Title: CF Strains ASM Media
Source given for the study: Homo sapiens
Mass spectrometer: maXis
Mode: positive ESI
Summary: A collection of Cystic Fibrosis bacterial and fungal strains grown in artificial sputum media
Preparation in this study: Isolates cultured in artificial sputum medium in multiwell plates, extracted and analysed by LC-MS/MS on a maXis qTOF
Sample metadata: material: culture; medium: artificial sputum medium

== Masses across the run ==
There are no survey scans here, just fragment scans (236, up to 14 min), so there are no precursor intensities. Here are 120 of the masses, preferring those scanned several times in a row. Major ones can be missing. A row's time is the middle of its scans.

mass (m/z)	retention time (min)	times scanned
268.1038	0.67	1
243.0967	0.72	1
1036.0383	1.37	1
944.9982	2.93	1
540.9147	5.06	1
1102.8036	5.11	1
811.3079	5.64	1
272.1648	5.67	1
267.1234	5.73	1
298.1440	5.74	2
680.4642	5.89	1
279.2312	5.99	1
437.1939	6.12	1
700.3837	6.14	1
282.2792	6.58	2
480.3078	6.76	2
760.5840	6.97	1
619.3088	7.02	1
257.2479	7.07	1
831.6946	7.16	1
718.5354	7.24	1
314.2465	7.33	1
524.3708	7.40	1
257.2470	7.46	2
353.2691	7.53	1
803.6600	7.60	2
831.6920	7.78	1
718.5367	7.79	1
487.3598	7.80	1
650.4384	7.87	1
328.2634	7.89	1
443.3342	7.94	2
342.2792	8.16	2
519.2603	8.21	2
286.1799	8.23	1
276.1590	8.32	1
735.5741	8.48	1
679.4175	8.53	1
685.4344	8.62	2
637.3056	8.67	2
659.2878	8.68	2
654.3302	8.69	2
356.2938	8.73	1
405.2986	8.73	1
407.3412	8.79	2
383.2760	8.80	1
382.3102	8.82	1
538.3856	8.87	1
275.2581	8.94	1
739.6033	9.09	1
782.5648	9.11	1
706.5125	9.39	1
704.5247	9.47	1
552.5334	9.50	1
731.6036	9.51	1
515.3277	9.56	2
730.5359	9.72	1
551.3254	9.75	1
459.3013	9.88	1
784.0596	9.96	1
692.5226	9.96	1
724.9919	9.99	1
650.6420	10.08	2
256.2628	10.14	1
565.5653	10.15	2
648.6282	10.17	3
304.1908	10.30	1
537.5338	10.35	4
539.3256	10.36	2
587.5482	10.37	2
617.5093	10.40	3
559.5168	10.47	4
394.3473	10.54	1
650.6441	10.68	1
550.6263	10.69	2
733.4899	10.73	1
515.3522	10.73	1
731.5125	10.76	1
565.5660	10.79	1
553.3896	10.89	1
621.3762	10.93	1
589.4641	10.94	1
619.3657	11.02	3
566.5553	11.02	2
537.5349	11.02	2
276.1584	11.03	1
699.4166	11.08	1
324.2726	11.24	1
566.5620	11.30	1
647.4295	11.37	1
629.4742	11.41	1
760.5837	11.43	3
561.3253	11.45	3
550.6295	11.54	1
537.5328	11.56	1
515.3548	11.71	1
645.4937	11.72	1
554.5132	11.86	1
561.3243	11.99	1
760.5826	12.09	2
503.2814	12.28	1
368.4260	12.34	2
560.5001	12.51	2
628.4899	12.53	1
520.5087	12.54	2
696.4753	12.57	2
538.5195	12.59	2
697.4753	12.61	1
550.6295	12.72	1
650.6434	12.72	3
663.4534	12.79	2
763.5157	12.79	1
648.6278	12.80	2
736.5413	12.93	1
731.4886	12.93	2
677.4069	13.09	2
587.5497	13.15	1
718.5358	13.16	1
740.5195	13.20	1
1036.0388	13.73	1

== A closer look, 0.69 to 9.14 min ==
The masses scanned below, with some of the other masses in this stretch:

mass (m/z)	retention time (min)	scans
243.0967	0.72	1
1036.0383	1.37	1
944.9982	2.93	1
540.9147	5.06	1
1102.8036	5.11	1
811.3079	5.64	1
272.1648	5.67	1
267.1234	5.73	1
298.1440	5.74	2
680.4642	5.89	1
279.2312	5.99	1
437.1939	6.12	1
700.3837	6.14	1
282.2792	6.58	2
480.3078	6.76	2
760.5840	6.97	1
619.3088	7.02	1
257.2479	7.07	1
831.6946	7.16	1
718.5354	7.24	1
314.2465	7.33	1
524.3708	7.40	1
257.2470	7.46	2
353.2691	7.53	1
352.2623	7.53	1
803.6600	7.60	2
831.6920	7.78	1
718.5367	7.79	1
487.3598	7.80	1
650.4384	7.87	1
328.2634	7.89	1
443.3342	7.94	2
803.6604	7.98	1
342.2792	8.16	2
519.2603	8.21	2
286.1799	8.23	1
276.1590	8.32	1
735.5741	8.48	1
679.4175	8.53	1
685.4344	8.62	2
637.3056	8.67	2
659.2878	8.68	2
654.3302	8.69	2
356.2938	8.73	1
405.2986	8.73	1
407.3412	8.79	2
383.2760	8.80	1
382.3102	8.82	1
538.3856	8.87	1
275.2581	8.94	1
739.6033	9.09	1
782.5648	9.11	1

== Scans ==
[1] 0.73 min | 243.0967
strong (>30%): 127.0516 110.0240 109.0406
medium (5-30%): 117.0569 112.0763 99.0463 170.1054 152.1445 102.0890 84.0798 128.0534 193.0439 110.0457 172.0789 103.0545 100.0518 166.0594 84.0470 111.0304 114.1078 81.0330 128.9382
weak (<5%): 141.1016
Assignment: Likely 5-Methyl-3-deoxyuridine, Cc1cn(C2OC(CO)CC2O)c(=O)[nH]c1=O or a close isomer (C10H14N2O5, [M+H]+). Class: Pyrimidine nucleosides.
Annotated peaks: m/z 81.0330 C5H5O+ (C5H10N2O4 lost) | m/z 84.0798 C5H10N+ (C5H5NO5 lost) | m/z 103.0545 C8H7+ (C2H8N2O5 lost) | m/z 109.0406 C5H5N2O+ (C5H10O4 lost) | m/z 110.0240 C5H4NO2+ (C5H11NO3 lost) | m/z 112.0763 C6H10NO+ (C4H5NO4 lost) | m/z 127.0516 C5H7N2O2+ (C5H8O3 lost) | m/z 141.1016 C7H13N2O+ (C3H2O4 lost)

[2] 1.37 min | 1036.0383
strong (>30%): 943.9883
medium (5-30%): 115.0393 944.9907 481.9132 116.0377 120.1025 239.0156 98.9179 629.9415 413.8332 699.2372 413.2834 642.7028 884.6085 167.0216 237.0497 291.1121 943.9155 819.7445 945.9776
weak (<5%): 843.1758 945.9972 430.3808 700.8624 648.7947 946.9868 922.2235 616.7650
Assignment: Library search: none. Formula: undetermined. Small ions: 120.1025 C5H14NO2+, 115.0393 C5H7O3+.

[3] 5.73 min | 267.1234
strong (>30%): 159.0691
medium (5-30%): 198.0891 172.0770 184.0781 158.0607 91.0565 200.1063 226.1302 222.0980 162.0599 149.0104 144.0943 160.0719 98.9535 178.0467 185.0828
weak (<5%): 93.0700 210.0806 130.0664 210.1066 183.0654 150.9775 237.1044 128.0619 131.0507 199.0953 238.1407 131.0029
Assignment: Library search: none. Ranked ion formulas (unconfirmed): C15H15N4O+ 0.44.

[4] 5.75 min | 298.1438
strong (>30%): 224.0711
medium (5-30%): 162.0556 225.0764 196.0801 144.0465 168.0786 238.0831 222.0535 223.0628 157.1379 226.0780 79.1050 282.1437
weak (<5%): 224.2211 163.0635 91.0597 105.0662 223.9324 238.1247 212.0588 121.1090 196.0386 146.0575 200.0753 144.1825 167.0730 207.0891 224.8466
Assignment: Ion C18H20NO3+, likely [M+H]+ of C18H19NO3; structure open.
Annotated peaks: m/z 162.0556 C9H8NO2+ (C9H12O lost) | m/z 224.0711 C14H10NO2+ (C4H10O lost) | m/z 238.1247 C16H16NO+ (C2H4O2 lost)

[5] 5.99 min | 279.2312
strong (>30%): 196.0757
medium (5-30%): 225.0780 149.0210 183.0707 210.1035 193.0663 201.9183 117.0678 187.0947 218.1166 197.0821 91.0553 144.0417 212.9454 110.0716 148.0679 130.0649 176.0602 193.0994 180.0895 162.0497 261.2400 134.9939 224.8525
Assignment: Tentative composition C18H31O2+. A better scan would help confirm this. Some main peaks are unassigned, so the spectrum may be mixed.

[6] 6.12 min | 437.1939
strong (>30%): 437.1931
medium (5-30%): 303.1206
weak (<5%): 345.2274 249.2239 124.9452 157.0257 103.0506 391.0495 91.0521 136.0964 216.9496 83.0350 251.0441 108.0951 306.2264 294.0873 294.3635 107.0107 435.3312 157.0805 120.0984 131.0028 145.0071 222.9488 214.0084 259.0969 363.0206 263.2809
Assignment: Tentative composition C24H30NaO6+. A better scan would help confirm this.

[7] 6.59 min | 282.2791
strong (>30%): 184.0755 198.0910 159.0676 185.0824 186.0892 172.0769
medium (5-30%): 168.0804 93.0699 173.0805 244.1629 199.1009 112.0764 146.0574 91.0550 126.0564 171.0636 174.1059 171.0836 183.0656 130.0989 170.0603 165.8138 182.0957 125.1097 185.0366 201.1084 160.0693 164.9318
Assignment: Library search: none. Formula: undetermined.

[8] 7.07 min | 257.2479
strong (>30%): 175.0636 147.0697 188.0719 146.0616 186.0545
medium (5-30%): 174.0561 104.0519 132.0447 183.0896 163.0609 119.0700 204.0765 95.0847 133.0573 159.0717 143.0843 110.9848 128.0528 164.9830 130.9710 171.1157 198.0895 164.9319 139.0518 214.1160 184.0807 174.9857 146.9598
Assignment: Tentative composition C16H33O2+. Some main peaks are unassigned, so the spectrum may be mixed.

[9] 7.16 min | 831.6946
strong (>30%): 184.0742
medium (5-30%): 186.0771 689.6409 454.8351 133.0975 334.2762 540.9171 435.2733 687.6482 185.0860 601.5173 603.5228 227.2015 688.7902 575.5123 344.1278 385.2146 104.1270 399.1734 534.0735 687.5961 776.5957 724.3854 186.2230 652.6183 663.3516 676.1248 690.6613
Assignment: Tentatively the lipid SM 42:0;O4 (C47H97N2O8P, [M+H-H2O]+).
Annotated peaks: m/z 133.0975 C5H13N2O2+ | m/z 186.2230 C12H28N+ | m/z 227.2015 C14H27O2+ | m/z 334.2762 C21H36NO2+

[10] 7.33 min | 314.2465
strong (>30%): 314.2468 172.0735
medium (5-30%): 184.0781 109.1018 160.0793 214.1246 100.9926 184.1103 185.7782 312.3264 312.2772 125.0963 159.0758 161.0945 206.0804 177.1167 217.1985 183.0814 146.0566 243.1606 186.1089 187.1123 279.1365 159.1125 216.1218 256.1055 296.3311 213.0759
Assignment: Tentative composition C21H32NO+. A better scan would help confirm this.

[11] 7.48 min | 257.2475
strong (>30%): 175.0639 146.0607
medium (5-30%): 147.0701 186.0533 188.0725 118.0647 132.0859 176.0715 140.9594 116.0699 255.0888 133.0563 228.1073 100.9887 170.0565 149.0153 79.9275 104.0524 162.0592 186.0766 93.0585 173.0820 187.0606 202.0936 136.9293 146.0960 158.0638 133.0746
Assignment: Tentative composition C16H33O2+. Some main peaks are unassigned, so the spectrum may be mixed.

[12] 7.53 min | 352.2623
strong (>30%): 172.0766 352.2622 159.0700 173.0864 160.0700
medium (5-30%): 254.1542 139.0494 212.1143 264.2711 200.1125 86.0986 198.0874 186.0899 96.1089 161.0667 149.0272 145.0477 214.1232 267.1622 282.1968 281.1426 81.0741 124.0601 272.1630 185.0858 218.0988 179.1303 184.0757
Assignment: Ion C24H34NO+, likely [M+H]+ of C24H33NO; structure open. Some main peaks are unassigned, so the spectrum may be mixed.

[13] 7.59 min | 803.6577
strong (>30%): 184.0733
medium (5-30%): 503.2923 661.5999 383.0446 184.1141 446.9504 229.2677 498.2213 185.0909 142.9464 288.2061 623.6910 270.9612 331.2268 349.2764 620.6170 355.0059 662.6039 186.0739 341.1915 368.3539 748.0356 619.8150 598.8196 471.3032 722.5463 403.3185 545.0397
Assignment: Tentatively the lipid SM 40:1;O3 (C45H91N2O7P, [M+H]+). A better scan would help confirm this.
Annotated peaks: m/z 184.0733 C5H15NO4P+ | m/z 185.0909 C8H13N2O3+ | m/z 331.2268 C21H31O3+ | m/z 368.3539 C23H46NO2+ | m/z 620.6170 C44H78N+

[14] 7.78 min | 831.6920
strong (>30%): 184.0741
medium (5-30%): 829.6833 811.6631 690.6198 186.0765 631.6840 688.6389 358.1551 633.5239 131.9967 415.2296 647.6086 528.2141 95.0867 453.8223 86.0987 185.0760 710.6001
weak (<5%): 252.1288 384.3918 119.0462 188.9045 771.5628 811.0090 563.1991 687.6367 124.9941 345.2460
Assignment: Tentative composition C47H96N2O7P+.
Annotated peaks: m/z 95.0867 C7H11+ | m/z 119.0462 C3H7N2O3+ | m/z 184.0741 C5H15NO4P+ | m/z 631.6840 C43H87N2+ | m/z 633.5239 C36H74O6P+ (C11H22N2O lost) | m/z 688.6389 C41H87NO4P+ (C6H9NO3 lost)

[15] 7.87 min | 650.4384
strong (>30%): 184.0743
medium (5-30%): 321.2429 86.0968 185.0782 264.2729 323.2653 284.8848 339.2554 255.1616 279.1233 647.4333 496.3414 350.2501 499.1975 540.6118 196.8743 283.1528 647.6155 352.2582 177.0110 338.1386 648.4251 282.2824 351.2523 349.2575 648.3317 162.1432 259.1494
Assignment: Tentatively the lipid PC 25:1;O (C33H64NO9P, [M+H]+).
Annotated peaks: m/z 86.0968 C5H12N+ | m/z 259.1494 C20H19+ | m/z 279.1233 C15H19O5+ | m/z 283.1528 C15H23O5+ | m/z 321.2429 C20H33O3+ | m/z 349.2575 C18H37O6+ | m/z 350.2501 C24H32NO+ | m/z 351.2523 C21H35O4+ | m/z 352.2582 C17H39NO4P+ | m/z 496.3414 C24H51NO7P+ (C9H14O2 lost)

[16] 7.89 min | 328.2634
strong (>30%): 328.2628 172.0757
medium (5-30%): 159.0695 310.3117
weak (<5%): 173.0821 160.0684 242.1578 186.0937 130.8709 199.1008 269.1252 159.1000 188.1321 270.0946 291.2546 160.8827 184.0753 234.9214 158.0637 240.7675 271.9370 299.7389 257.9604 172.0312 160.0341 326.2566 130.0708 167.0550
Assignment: Ion C22H34NO+, likely [M+H]+ of C22H33NO; structure open. Class: Quinolines and derivatives.
Possible structures for C22H33NO [M+H]+ (probability): 2-Tridecyl-1H-quinolin-4-one, CCCCCCCCCCCCCc1cc(=O)c2ccccc2[nH]1 (0.29) | 2-dodecyl-1-methylquinolin-4-one, CCCCCCCCCCCCc1cc(=O)c2ccccc2n1C (0.04) | something else (0.67)
Annotated peaks: m/z 172.0757 C11H10NO+ (C11H24 lost)

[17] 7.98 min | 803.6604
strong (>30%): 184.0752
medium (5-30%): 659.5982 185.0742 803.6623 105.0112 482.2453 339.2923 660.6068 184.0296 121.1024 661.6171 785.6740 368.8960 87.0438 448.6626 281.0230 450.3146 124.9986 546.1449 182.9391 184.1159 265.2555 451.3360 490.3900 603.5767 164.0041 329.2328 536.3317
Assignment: Tentative composition C45H92N2O7P+.
Annotated peaks: m/z 87.0438 C4H7O2+ | m/z 121.1024 C9H13+ | m/z 184.0752 C12H10NO+ | m/z 660.6068 C39H83NO4P+ (C6H9NO3 lost) | m/z 803.6623 precursor

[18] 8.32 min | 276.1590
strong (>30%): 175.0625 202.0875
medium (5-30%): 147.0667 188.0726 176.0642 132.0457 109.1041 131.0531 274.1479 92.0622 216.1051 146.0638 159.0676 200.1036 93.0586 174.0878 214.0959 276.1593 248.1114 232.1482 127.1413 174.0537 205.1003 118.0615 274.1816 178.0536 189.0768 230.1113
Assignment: Ion C16H22NO3+, likely [M+H]+ of C16H21NO3; structure open.
Annotated peaks: m/z 132.0457 C8H6NO+ (C8H16O2 lost) | m/z 174.0537 C10H8NO2+ (C6H14O lost) | m/z 202.0875 C12H12NO2+ (C4H10O lost) | m/z 205.1003 C16H13+ | m/z 276.1593 precursor

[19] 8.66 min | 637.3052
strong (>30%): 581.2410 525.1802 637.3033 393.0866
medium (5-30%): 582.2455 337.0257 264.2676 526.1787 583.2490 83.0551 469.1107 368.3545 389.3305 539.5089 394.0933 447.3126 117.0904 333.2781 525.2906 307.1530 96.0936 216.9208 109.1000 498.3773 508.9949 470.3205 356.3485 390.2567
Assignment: Tentative composition C33H51O8P2+.
Possible structures for C33H50O8P2 [M+H]+ (probability): CC(C)(C)c1ccc(OP2(=O)OCC3(CO2)COP(=O)(Oc2ccc(C(C)(C)C)cc2C(C)(C)C)OC3)c(C(C)(C)C)c1 (0.47) | something else (0.53)
Annotated peaks: m/z 109.1000 C8H13+ | m/z 117.0904 C6H13O2+ | m/z 307.1530 C17H23O5+ | m/z 333.2781 C22H37O2+ | m/z 393.0866 C15H23O8P2+ | m/z 525.1802 C25H35O8P2+ (C8H16 lost) | m/z 525.2906 C28H47O5P2+ (C5H4O3 lost) | m/z 581.2410 C29H43O8P2+ (C4H8 lost) | m/z 637.3033 precursor

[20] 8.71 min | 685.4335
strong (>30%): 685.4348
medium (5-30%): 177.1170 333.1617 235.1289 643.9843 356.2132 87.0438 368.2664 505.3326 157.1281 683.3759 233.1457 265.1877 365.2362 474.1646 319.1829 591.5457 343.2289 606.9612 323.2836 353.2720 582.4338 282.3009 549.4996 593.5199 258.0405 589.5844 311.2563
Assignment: Tentative composition C42H63NaO4P+. Another ion of the same compound would help confirm this.

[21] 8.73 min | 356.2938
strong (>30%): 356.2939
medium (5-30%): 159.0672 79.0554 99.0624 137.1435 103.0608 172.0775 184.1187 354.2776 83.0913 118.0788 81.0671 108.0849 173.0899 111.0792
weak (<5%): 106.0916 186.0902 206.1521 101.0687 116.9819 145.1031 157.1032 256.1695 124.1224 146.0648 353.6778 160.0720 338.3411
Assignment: Composition C24H38NO+; not identified further. A better scan would help confirm this.

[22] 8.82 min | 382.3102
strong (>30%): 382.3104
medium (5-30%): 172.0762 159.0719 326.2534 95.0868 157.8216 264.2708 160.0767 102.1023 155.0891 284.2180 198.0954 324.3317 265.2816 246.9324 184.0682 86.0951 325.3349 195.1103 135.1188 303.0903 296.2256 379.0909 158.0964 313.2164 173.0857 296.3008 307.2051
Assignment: Tentative composition C26H40NO+. A better scan would help confirm this.

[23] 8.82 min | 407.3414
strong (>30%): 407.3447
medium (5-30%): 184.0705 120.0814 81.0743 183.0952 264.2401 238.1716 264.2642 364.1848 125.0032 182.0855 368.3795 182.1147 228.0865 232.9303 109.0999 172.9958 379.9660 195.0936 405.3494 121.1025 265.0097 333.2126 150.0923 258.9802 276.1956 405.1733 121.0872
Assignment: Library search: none. Formula: undetermined. Small ions: 150.0923 C9H12NO+, 121.1025 C9H13+, 120.0814 C8H10N+. Often a marker: 120.0814 (phenylalanine immonium); isomers are possible.

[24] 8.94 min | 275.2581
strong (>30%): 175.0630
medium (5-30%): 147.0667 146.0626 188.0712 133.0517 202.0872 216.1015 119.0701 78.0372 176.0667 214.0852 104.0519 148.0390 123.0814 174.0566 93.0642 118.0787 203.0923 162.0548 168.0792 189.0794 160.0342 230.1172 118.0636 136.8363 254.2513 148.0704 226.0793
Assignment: Tentative composition C16H35O3+. Another ion of the same compound would help confirm this. Some main peaks are unassigned, so the spectrum may be mixed.

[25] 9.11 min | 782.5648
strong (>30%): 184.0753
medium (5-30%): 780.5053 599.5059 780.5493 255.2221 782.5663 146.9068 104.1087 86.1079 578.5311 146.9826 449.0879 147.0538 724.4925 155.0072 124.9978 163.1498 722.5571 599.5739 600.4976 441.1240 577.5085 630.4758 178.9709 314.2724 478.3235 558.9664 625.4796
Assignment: Likely the lipid PC 36:4 (C44H80NO8P, [M+H]+).
Annotated peaks: m/z 184.0753 C12H10NO+ | m/z 599.5059 C39H67O4+ (C5H14NO4P lost) | m/z 599.5739 C41H75O2+ (C3H6NO6P lost) | m/z 600.4976 C38H66NO4+ (C6H15O4P lost) | m/z 625.4796 C33H70O8P+ (C11H11N lost) | m/z 724.4925 C40H71NO8P+ (C4H10 lost) | m/z 782.5663 precursor

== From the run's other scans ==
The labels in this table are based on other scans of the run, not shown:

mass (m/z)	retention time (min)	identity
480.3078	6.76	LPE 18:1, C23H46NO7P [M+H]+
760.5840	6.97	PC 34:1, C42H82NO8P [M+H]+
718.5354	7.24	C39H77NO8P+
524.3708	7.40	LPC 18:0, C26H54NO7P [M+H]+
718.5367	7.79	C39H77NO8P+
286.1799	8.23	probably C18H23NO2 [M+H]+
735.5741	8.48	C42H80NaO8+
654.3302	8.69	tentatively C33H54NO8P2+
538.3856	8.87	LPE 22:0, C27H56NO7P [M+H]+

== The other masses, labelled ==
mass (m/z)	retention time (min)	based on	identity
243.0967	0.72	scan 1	likely 5-Methyl-3-deoxyuridine or an isomer, C10H14N2O5 [M+H]+
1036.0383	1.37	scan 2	unlabelled
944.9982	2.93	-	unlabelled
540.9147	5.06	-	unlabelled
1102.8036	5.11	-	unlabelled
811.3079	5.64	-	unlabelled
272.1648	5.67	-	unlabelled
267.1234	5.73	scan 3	unlabelled
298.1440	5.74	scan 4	probably C18H19NO3 [M+H]+
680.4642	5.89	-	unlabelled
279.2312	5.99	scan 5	tentatively C18H31O2+ (the spectrum may be mixed)
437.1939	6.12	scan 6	tentatively C24H30NaO6+
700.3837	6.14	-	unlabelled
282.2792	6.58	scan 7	unlabelled
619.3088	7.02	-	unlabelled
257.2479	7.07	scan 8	tentatively C16H33O2+ (the spectrum may be mixed)
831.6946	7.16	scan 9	tentatively SM 42:0;O4, C47H97N2O8P [M+H-H2O]+
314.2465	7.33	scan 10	tentatively C21H32NO+
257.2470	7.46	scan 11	tentatively C16H33O2+ (the spectrum may be mixed)
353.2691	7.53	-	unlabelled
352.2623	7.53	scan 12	probably C24H33NO [M+H]+ (the spectrum may be mixed)
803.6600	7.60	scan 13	tentatively SM 40:1;O3, C45H91N2O7P [M+H]+
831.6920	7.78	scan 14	tentatively C47H96N2O7P+
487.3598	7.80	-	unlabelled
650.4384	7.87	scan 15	tentatively PC 25:1;O, C33H64NO9P [M+H]+
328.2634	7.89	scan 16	probably C22H33NO [M+H]+
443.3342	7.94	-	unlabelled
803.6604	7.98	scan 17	tentatively C45H92N2O7P+
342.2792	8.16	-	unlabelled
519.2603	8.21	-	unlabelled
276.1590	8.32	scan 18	probably C16H21NO3 [M+H]+
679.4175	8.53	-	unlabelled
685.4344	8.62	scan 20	tentatively C42H63NaO4P+
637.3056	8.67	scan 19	tentatively C33H51O8P2+
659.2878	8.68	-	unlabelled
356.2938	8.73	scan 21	probably C24H38NO+
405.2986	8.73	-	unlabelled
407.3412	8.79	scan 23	unlabelled
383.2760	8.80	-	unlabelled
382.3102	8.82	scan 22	tentatively C26H40NO+
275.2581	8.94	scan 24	tentatively C16H35O3+ (the spectrum may be mixed)
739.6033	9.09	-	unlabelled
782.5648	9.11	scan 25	likely PC 36:4, C44H80NO8P [M+H]+